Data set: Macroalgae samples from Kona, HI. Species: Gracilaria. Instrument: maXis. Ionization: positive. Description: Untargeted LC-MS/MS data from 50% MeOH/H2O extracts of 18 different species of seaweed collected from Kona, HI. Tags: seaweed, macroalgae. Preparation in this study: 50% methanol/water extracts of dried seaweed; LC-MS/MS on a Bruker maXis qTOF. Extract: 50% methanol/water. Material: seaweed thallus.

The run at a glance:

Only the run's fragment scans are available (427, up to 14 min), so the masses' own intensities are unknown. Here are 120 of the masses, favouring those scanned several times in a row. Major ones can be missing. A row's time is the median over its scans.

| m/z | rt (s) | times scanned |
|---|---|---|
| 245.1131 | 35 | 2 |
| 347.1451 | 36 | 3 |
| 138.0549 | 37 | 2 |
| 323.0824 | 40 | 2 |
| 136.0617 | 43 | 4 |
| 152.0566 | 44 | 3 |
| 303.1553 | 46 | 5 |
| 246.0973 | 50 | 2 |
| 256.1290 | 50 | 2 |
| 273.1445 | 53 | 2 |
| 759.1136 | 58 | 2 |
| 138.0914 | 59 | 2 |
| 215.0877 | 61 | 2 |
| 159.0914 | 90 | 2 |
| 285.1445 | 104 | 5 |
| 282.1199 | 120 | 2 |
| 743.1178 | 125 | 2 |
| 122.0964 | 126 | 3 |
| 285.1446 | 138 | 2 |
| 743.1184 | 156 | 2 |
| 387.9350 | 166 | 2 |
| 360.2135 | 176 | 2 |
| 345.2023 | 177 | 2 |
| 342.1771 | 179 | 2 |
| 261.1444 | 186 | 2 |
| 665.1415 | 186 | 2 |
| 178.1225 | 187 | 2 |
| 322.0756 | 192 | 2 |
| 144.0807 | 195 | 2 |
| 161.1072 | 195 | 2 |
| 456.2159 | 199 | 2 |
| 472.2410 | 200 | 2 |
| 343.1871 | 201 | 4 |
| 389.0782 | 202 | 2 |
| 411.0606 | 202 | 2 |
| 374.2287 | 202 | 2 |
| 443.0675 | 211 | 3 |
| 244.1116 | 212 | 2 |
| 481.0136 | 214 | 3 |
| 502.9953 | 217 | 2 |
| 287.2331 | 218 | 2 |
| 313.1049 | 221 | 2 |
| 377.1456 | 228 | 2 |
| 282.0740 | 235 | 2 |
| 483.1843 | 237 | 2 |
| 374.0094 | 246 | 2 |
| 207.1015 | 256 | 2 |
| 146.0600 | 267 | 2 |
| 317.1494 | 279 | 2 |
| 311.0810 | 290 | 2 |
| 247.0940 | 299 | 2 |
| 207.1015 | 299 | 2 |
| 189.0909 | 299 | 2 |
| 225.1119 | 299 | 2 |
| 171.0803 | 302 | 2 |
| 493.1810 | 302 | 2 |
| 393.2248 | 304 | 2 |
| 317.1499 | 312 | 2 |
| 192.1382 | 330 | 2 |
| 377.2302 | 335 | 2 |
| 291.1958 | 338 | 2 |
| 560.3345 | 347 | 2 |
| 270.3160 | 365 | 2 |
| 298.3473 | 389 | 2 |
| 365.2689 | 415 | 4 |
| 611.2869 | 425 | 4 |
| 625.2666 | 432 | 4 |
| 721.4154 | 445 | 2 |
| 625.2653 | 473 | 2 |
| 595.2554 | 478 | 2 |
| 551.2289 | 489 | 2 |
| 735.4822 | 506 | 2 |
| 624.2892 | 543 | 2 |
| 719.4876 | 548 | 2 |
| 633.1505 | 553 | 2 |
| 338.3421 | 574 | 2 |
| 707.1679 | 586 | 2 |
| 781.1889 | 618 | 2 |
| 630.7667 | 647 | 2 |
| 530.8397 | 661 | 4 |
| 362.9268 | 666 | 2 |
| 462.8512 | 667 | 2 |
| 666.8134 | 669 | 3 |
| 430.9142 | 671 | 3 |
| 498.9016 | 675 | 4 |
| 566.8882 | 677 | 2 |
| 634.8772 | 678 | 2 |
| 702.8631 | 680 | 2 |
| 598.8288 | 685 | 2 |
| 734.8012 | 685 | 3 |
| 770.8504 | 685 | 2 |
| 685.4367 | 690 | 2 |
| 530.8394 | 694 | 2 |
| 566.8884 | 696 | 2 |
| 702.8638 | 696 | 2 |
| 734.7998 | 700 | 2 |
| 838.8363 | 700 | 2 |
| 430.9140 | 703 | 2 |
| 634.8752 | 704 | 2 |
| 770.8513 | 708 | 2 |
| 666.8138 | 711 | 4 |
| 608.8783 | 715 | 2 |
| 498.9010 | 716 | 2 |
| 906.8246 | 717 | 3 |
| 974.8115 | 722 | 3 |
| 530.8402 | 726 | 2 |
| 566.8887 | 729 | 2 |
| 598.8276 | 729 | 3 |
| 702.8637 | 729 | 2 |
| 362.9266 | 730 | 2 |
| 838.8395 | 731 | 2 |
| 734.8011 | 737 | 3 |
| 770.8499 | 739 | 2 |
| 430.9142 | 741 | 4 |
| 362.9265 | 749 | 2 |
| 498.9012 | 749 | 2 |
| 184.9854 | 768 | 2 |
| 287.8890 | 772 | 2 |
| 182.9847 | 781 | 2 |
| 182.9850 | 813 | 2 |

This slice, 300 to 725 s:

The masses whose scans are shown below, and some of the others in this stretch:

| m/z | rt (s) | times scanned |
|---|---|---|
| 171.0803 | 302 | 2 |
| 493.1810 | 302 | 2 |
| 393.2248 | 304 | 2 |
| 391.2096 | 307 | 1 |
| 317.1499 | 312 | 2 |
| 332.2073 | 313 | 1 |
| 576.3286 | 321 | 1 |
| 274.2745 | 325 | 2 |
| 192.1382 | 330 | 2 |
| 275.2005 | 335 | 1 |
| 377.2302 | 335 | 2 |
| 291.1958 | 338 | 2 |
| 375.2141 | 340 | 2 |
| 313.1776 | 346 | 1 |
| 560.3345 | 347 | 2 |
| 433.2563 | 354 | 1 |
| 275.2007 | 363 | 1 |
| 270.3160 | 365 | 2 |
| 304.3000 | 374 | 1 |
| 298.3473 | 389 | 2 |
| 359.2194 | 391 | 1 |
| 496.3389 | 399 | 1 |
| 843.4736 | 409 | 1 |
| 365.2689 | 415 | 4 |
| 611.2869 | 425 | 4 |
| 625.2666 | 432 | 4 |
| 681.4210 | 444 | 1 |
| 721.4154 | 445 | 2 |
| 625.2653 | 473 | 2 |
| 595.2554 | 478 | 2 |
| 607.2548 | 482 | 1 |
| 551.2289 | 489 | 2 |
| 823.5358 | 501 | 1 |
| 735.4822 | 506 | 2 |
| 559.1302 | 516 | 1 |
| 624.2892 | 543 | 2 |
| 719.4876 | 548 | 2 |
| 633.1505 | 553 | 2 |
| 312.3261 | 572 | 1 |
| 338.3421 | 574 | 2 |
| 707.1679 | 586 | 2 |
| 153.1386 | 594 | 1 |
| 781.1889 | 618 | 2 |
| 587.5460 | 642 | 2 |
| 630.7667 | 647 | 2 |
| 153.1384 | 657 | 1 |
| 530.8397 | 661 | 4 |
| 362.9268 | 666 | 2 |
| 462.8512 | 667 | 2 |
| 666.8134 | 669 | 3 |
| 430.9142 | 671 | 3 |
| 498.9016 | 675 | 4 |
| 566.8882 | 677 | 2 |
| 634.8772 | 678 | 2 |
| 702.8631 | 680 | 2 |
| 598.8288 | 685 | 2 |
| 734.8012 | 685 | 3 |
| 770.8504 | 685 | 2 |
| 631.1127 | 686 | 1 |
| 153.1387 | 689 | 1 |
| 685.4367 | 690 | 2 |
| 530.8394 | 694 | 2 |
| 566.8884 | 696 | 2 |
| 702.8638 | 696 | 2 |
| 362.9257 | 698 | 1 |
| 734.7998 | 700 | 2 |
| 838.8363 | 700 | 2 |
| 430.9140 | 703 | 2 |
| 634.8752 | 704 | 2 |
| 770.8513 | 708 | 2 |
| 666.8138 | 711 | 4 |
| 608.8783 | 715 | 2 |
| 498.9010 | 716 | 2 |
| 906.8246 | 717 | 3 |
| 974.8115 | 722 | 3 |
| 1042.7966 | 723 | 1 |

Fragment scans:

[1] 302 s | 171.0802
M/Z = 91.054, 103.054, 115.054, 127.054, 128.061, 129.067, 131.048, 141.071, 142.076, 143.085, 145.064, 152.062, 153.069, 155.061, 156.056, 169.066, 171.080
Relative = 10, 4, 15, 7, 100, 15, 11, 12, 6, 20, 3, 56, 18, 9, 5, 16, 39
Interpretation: C12H11O+; most likely C12H10O as [M+H]+. No structure assigned.
Annotated peaks:
91.054: C7H7+ (C5H4O lost)
103.054: C8H7+ (C4H4O lost)
115.054: C9H7+ (C3H4O lost)
127.054: C10H7+ (C2H4O lost)
128.061: C10H8+•
131.048: C9H7O+ (C3H4 lost)
143.085: C11H11+ (CO lost)
152.062: C12H8+•
153.069: C12H9+ (H2O lost)
171.080: C12H11O+ (precursor)

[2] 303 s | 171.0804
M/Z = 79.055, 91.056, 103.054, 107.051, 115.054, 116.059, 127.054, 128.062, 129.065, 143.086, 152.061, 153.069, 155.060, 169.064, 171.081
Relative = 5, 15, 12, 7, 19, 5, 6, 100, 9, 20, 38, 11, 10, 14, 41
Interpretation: C12H11O+; most likely C12H10O as [M+H]+. No structure assigned.
Annotated peaks:
79.055: C6H7+ (C6H4O lost)
103.054: C8H7+ (C4H4O lost)
115.054: C9H7+ (C3H4O lost)
127.054: C10H7+ (C2H4O lost)
128.062: C10H8+•
143.086: C11H11+ (CO lost)
152.061: C12H8+•
153.069: C12H9+ (H2O lost)
171.081: C12H11O+ (precursor)

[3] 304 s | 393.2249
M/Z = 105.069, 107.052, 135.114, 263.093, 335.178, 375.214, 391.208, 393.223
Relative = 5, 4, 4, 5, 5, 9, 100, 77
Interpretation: C20H34NaO6+; most likely C20H34O6 as [M+Na]+. No structure assigned.

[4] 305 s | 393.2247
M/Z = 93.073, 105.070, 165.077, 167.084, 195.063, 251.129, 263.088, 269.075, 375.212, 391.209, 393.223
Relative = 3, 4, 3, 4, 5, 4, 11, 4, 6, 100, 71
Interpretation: C20H34NaO6+; most likely C20H34O6 as [M+Na]+. No structure assigned.

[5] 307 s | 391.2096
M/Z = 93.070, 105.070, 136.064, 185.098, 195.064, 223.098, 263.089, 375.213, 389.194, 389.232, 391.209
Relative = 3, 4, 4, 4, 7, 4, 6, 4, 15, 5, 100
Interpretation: Ion formula probably C20H32NaO6+.

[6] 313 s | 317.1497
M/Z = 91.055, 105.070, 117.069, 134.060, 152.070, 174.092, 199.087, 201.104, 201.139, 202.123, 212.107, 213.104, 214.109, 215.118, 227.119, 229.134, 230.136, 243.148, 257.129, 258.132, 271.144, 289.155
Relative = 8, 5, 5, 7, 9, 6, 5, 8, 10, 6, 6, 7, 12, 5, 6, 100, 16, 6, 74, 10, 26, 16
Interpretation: C17H21N2O4+; most likely C17H20N2O4 as [M+H]+. No structure assigned.
Annotated peaks:
91.055: C7H7+
105.070: C8H9+
117.069: C9H9+
134.060: C8H8NO+
152.070: C8H10NO2+
174.092: C11H12NO+
199.087: C12H11N2O+
201.139: C13H17N2+
202.123: C13H16NO+
212.107: C14H14NO+
214.109: C13H14N2O+•
215.118: C13H15N2O+
229.134: C14H17N2O+ (C3H4O3 lost)
243.148: C15H19N2O+ (C2H2O3 lost)
257.129: C15H17N2O2+ (C2H4O2 lost)
271.144: C16H19N2O2+ (CH2O2 lost)
289.155: C16H21N2O3+ (CO lost)

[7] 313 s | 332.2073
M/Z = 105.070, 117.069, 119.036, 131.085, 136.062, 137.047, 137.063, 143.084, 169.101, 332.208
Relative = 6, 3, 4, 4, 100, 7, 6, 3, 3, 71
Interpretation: Fragments with one fitting formula: 136.062 C5H6N5+, 105.070 C8H9+. Often a marker: 136.062 (protonated adenine); isomers are possible.

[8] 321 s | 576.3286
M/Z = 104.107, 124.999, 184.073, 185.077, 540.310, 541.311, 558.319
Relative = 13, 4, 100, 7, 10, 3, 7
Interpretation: C28H51NO9P+; most likely C28H50NO9P as [M+H]+. No structure assigned. Class: Glycerophospholipids.
Annotated peaks:
104.107: C5H14NO+
184.073: C5H15NO4P+
540.310: C28H47NO7P+ (2 H2O lost)
558.319: C28H49NO8P+ (H2O lost)

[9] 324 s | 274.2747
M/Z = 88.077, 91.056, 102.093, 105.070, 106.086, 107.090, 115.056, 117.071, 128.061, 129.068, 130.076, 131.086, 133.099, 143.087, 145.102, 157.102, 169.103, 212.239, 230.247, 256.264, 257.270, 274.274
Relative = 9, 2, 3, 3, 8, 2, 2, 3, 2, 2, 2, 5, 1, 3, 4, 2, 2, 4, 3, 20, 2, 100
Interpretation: Ion formula probably C16H36NO2+.

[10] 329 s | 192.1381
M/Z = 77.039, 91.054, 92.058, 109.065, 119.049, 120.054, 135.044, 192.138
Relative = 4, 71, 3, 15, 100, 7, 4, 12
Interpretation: Composition C12H18NO+; not identified further.
Annotated peaks:
91.054: C7H7+
109.065: C7H9O+ (C5H9N lost)
119.049: C8H7O+ (C4H11N lost)
192.138: C12H18NO+ (precursor)

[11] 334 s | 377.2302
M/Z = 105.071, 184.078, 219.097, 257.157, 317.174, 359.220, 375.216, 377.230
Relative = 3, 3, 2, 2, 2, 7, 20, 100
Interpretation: Composition C20H34NaO5+; not identified further. This scan alone may not settle the call.

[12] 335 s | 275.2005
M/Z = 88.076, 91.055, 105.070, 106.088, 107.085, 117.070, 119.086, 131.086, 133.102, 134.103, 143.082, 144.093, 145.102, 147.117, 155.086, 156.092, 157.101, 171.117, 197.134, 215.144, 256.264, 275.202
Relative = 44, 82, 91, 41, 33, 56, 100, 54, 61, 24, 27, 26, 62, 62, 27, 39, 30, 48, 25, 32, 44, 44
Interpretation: Composition C18H27O2+; not identified further.
Possible structures for C18H26O2 [M+H]+ (probability):
Nandrolone, CC12CCC3C4CCC(=O)C=C4CCC3C1CCC2O (0.27)
CC12CCC3C4=CC(=O)CCC4CCC3C1CCC2O (0.04)
other (0.69)
Annotated peaks:
105.070: C8H9+
107.085: C8H11+
117.070: C9H9+
119.086: C9H11+
131.086: C10H11+
133.102: C10H13+
144.093: C11H12+•
145.102: C11H13+
147.117: C11H15+
156.092: C12H12+•
157.101: C12H13+
171.117: C13H15+
215.144: C15H19O+ (C3H8O lost)
275.202: C18H27O2+ (precursor)

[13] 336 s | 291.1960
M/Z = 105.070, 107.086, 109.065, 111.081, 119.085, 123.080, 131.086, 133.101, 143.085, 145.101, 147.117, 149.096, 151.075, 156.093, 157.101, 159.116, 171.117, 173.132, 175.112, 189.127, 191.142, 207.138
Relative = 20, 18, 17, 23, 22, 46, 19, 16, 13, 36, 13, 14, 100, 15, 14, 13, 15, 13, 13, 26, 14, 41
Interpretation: Composition C18H27O3+; not identified further.
Annotated peaks:
105.070: C8H9+
107.086: C8H11+
109.065: C7H9O+
111.081: C7H11O+
119.085: C9H11+
123.080: C8H11O+
131.086: C10H11+
133.101: C10H13+
143.085: C11H11+
145.101: C11H13+
147.117: C11H15+
149.096: C10H13O+
151.075: C9H11O2+
156.093: C12H12+•
157.101: C12H13+
159.116: C12H15+
171.117: C13H15+
173.132: C13H17+
175.112: C12H15O+
189.127: C13H17O+
191.142: C13H19O+
207.138: C13H19O2+ (C5H8O lost)

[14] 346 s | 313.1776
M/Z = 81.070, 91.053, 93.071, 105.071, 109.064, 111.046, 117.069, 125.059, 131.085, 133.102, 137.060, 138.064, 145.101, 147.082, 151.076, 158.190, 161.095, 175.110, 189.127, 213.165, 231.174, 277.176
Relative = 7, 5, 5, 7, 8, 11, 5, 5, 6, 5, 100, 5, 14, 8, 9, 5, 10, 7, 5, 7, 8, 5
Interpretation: Ion formula probably C18H26NaO3+.
Annotated peaks:
81.070: C6H9+
105.071: C8H9+
109.064: C7H9O+
117.069: C9H9+
125.059: C7H9O2+
131.085: C10H11+
133.102: C10H13+
137.060: C8H9O2+
145.101: C11H13+
151.076: C9H11O2+
161.095: C11H13O+
189.127: C13H17O+
213.165: C16H21+
231.174: C16H23O+ (C2H3NaO2 lost)

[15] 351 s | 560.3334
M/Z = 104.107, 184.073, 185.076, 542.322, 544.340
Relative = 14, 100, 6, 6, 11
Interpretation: C28H51NO8P+; most likely C28H50NO8P as [M+H]+. No structure assigned.
Annotated peaks:
104.107: C5H14NO+
184.073: C5H15NO4P+
542.322: C28H49NO7P+ (H2O lost)

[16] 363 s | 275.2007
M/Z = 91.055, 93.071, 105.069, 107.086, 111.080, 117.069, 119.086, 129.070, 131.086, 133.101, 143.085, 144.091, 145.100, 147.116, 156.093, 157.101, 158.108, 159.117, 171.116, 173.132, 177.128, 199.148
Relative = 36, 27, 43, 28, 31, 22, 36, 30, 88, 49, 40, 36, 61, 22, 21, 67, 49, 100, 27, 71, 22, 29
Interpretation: Composition C18H27O2+; not identified further.
Possible structures for C18H26O2 [M+H]+ (probability):
CC(=O)C=CC=C(C)C=CC12OC1(C)CCCC2(C)C (0.07)
CC(=O)C=CC=C(C)C=CC1=C(C)C(O)CCC1(C)C (0.04)
other (0.89)
Annotated peaks:
105.069: C8H9+
107.086: C8H11+
111.080: C7H11O+
117.069: C9H9+
119.086: C9H11+
129.070: C10H9+
131.086: C10H11+
133.101: C10H13+
143.085: C11H11+
145.100: C11H13+
147.116: C11H15+
156.093: C12H12+•
157.101: C12H13+
159.117: C12H15+
171.116: C13H15+
173.132: C13H17+
177.128: C12H17O+ (C6H10O lost)
199.148: C15H19+ (C3H8O2 lost)

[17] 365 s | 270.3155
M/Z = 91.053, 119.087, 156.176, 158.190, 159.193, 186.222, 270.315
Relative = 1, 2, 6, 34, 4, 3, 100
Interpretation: Likely Dimethyldioctylammonium, CCCCCCCC[N+](C)(C)CCCCCCCC (C18H40N, [M]+). Class: Organonitrogen compounds.
Possible structures for C18H40N [M]+ (probability):
Dimethyldioctylammonium, CCCCCCCC[N+](C)(C)CCCCCCCC (0.82)
other (0.18)
Annotated peaks:
158.190: C10H24N+
186.222: C12H28N+ (C6H12 lost)
270.315: C18H40N+ (precursor)

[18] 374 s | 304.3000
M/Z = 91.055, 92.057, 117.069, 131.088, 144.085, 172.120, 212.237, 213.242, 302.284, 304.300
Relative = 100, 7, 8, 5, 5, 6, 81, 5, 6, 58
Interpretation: [M]+ of C21H38N: Benzododecinium, CCCCCCCCCCCC[N+](C)(C)Cc1ccccc1, or an isomer much like it. Class: Benzene and substituted derivatives.
Annotated peaks:
91.055: C7H7+
117.069: C9H9+
212.237: C14H30N+ (C7H8 lost)
304.300: C21H38N+ (precursor)

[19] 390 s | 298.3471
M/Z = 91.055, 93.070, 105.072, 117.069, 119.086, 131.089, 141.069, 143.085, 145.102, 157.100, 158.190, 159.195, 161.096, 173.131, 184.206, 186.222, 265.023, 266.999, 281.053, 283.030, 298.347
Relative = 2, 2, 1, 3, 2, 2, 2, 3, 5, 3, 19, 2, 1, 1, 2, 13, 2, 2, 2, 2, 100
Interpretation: Composition C20H44N+; not identified further. Class: Organonitrogen compounds.
Annotated peaks:
158.190: C10H24N+
184.206: C12H26N+
186.222: C12H28N+
298.347: C20H44N+ (precursor)

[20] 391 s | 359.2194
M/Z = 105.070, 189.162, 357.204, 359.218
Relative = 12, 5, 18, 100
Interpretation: Composition C20H32NaO4+; not identified further.

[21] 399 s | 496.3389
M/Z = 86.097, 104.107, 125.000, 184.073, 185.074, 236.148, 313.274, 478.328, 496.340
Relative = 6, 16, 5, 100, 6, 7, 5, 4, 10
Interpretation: [M+H]+ of LPC 16:0, C24H50NO7P (rule-based lipid annotation).
Annotated peaks:
104.107: C5H14NO+
125.000: C2H6O4P+
184.073: C5H15NO4P+
313.274: C19H37O3+
478.328: C24H49NO6P+ (H2O lost)
496.340: C24H51NO7P+ (precursor)

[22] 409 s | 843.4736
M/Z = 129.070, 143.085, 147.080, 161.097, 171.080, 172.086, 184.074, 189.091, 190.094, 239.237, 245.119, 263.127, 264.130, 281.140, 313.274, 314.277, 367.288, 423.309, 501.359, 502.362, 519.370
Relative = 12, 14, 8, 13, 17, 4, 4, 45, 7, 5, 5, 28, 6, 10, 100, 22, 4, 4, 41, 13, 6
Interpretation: Ion formula probably C43H71O16+.
Annotated peaks:
129.070: C10H9+
143.085: C11H11+
147.080: C10H11O+
161.097: C11H13O+
171.080: C12H11O+
189.091: C12H13O2+
239.237: C16H31O+
263.127: C15H19O4+
313.274: C19H37O3+
501.359: C31H49O5+

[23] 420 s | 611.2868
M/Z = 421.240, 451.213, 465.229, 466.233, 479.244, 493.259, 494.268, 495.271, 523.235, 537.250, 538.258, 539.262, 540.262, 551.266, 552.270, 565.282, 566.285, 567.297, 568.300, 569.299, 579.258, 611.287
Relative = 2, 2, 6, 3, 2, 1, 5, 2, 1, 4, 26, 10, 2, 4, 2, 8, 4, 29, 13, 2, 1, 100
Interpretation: C35H39N4O6+; most likely C35H38N4O6 as [M+H]+. No structure assigned. Class: Tetrapyrroles and derivatives.
Annotated peaks:
465.229: C29H29N4O2+
466.233: C26H32N3O5+
479.244: C30H31N4O2+
537.250: C32H33N4O4+ (C3H6O2 lost)
538.258: C34H36NO5+ (CH3N3O lost)
551.266: C33H35N4O4+ (C2H4O2 lost)
565.282: C34H37N4O4+ (CH2O2 lost)
567.297: C34H39N4O4+ (CO2 lost)
579.258: C34H35N4O5+ (CH4O lost)
611.287: C35H39N4O6+ (precursor)

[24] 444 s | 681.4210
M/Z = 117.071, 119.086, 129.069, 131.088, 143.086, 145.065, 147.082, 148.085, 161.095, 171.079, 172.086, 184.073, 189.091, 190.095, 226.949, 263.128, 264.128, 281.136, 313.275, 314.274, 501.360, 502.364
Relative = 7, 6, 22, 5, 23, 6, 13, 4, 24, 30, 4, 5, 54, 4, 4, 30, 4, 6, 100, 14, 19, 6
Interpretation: Ion formula probably C37H61O11+.

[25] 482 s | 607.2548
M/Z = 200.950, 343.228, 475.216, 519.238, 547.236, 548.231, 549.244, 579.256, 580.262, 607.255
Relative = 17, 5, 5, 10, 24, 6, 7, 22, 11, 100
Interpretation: Ion formula probably C35H35N4O6+.

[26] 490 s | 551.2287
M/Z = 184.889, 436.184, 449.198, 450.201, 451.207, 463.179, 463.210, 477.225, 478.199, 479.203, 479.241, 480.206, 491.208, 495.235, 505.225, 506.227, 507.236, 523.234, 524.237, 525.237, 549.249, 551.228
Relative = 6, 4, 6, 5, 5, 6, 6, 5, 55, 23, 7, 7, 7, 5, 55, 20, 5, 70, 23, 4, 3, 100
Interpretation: Ion formula probably C32H31N4O5+.
Annotated peaks:
449.198: C28H25N4O2+
478.199: C29H26N4O3+•
491.208: C30H27N4O3+ (C2H4O2 lost)
505.225: C31H29N4O3+ (CH2O2 lost)
523.234: C31H31N4O4+ (CO lost)
551.228: C32H31N4O5+ (precursor)

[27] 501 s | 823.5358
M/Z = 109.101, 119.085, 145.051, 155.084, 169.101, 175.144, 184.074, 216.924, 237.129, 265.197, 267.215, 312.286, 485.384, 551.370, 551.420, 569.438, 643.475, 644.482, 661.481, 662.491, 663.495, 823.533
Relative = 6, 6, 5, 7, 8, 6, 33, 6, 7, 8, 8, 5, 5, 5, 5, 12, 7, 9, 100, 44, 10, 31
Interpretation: Neutral losses: C6H10O5 to 661.481. Fragments with one fitting formula: 169.101 C13H13+, 145.051 C7H5N4+, 119.085 C9H11+, 109.101 C8H13+.

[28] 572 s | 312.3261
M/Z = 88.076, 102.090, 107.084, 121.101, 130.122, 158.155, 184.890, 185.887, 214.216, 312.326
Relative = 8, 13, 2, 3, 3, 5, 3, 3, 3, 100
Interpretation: C20H42NO+; most likely C20H41NO as [M+H]+. No structure assigned.
Possible structures for C20H41NO [M+H]+ (probability):
N-undecylnonanamide, CCCCCCCCCCCNC(=O)CCCCCCCC (0.16)
Icosanamide, CCCCCCCCCCCCCCCCCCCC(N)=O (0.07)
N-ethyloctadecanamide, CCCCCCCCCCCCCCCCCC(=O)NCC (0.03)
N-octadecylacetamide, CCCCCCCCCCCCCCCCCCNC(C)=O (0.03)
other (0.71)
Annotated peaks:
88.076: C4H10NO+
102.090: C5H12NO+
121.101: C9H13+
130.122: C7H16NO+
214.216: C13H28NO+ (C7H14 lost)
312.326: C20H42NO+ (precursor)

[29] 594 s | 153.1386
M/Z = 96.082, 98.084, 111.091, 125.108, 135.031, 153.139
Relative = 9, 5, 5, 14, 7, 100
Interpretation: Composition C9H17N2+; not identified further.
Annotated peaks:
111.091: C6H11N2+ (C3H6 lost)
125.108: C7H13N2+ (C2H4 lost)
153.139: C9H17N2+ (precursor)

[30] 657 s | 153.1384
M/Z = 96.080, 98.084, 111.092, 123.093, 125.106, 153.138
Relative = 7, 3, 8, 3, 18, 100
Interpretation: Composition C9H17N2+; not identified further.
Annotated peaks:
96.080: C6H10N+ (C3H7N lost)
111.092: C6H11N2+ (C3H6 lost)
125.106: C7H13N2+ (C2H4 lost)
153.138: C9H17N2+ (precursor)

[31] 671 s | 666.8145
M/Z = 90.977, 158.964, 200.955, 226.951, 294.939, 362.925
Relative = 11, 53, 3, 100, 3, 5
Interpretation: Reads as inorganic or metal-containing ion.

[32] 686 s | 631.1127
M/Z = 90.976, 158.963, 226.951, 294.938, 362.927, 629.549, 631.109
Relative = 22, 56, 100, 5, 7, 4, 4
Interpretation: Reads as inorganic or metal-containing ion.

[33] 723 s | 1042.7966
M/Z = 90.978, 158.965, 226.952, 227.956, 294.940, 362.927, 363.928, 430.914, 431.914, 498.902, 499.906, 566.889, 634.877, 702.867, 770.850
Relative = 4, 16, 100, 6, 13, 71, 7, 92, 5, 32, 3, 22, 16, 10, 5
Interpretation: Reads as salt cluster ion.

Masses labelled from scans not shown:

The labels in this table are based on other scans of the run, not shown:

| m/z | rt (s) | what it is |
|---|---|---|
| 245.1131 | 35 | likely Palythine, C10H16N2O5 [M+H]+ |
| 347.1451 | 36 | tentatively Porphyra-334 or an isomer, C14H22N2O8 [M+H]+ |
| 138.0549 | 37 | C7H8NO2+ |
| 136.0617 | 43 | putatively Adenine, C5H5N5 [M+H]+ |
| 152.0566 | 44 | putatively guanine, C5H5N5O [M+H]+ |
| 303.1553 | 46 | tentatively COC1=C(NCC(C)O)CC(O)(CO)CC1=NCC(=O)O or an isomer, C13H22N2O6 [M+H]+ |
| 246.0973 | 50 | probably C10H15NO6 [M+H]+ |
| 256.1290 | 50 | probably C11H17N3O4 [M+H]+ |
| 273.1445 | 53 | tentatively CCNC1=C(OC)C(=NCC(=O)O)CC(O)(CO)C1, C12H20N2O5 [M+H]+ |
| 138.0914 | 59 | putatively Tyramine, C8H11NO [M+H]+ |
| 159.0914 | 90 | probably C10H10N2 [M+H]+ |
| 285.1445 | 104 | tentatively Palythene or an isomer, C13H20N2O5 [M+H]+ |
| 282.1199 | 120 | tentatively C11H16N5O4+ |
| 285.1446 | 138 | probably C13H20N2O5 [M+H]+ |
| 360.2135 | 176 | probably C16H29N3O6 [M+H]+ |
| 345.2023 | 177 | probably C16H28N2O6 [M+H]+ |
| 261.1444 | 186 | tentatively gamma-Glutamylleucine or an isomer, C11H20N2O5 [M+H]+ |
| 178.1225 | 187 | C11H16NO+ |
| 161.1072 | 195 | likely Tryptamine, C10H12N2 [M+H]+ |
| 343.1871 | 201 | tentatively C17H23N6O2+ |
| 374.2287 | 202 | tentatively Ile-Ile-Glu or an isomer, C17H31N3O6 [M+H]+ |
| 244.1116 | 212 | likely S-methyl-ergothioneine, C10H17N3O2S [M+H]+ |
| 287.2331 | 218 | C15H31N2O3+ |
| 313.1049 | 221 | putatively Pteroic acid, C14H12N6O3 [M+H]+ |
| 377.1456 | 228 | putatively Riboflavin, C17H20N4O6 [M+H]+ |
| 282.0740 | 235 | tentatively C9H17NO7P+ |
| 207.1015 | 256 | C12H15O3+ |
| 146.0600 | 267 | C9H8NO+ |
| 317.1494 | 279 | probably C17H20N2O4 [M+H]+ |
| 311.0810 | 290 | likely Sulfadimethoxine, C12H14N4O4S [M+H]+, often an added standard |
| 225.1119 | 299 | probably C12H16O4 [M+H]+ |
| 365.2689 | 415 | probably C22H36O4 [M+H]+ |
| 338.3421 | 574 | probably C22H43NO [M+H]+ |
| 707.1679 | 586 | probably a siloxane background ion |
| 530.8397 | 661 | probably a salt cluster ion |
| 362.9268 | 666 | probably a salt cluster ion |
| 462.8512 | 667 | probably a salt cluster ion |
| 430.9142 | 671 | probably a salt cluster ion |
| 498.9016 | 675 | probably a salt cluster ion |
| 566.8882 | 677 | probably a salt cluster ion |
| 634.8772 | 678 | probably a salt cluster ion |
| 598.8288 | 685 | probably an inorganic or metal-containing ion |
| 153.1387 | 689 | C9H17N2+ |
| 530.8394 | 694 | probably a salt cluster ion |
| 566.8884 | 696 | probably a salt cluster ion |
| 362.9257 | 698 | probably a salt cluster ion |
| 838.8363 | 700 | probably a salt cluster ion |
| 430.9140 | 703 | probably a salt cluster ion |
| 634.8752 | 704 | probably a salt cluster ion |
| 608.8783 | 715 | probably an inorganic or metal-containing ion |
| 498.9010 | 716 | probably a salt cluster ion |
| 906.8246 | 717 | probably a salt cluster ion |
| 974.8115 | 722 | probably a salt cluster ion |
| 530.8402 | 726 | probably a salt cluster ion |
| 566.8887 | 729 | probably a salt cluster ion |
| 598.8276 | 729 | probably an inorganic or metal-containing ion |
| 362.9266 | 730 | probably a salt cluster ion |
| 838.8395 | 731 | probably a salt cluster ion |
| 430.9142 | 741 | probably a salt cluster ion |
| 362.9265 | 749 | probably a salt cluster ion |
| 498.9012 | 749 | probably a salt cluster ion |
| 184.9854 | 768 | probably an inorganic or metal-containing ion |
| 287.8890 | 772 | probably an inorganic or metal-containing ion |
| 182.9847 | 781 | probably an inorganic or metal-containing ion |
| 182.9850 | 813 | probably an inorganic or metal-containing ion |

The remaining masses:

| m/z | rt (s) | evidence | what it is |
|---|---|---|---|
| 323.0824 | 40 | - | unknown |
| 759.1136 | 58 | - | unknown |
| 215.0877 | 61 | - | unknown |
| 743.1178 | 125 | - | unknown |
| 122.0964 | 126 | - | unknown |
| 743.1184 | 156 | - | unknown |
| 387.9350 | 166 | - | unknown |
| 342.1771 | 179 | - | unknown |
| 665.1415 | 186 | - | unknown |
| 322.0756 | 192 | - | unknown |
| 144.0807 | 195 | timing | probably [M+H-NH3]+ of the molecule that gives 161.1072 (likely Tryptamine) |
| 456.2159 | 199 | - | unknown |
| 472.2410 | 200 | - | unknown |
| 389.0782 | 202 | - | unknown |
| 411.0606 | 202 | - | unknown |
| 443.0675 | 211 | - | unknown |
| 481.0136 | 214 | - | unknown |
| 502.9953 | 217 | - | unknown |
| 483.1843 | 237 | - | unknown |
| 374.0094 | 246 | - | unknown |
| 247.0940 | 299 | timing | probably [M+Na]+ of the molecule that gives 225.1119 (C12H16O4) |
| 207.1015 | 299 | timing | probably [M+H-H2O]+ of the molecule that gives 225.1119 (C12H16O4) |
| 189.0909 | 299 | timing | probably [M+H-2H2O]+ of the molecule that gives 225.1119 (C12H16O4) |
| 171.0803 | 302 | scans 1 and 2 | probably C12H10O [M+H]+ |
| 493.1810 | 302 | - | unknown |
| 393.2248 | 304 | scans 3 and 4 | probably C20H34O6 [M+Na]+ |
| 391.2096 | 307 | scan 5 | tentatively C20H32NaO6+ |
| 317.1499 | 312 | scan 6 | probably C17H20N2O4 [M+H]+ |
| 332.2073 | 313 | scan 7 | unknown |
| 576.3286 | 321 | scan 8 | probably C28H50NO9P [M+H]+ |
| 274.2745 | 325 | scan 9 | tentatively C16H36NO2+ |
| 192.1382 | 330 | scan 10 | C12H18NO+ |
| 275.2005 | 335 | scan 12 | C18H27O2+ |
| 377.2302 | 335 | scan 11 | probably C20H34NaO5+ |
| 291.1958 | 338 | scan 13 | C18H27O3+ |
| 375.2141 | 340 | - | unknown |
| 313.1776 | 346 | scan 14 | tentatively C18H26NaO3+ |
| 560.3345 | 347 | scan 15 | probably C28H50NO8P [M+H]+ |
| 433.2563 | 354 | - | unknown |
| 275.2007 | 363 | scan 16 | C18H27O2+ |
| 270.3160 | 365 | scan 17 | likely Dimethyldioctylammonium, C18H40N [M]+, usually a lab contaminant |
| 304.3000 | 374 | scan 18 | Benzododecinium or an isomer, C21H38N [M]+, usually a lab contaminant |
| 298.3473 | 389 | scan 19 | C20H44N+ |
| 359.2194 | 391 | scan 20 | probably C20H32NaO4+ |
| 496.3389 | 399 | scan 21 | LPC 16:0, C24H50NO7P [M+H]+ |
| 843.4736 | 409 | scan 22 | tentatively C43H71O16+ |
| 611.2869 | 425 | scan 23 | probably C35H38N4O6 [M+H]+ |
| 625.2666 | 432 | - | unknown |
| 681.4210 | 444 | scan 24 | tentatively C37H61O11+ |
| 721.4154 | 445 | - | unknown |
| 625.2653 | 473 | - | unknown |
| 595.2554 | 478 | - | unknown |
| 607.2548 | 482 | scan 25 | tentatively C35H35N4O6+ |
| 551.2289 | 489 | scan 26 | tentatively C32H31N4O5+ |
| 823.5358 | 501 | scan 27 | unknown |
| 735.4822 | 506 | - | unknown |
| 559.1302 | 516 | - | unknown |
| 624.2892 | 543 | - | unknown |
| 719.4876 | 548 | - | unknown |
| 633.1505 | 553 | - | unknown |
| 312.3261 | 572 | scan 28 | probably C20H41NO [M+H]+ |
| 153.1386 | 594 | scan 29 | C9H17N2+ |
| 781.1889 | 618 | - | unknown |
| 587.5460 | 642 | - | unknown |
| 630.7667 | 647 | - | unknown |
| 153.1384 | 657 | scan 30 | C9H17N2+ |
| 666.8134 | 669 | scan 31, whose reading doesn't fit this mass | unknown |
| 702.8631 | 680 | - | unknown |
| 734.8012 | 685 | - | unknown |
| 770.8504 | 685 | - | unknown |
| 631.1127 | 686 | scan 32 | probably an inorganic or metal-containing ion |
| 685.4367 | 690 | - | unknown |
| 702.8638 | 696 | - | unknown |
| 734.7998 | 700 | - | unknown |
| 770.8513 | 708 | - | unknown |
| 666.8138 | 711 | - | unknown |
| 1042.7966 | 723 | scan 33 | probably a salt cluster ion |
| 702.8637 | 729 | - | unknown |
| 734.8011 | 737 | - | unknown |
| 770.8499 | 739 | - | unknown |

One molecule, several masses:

- At 195 s, 2 masses probably come from one molecule, likely Tryptamine (C10H12N2): 161.1072 [M+H]+ and 144.0807 [M+H-NH3]+.
- At 299 s, 4 masses probably come from one molecule, C12H16O4: 225.1119 [M+H]+, 247.0940 [M+Na]+, 207.1015 [M+H-H2O]+ and 189.0909 [M+H-2H2O]+.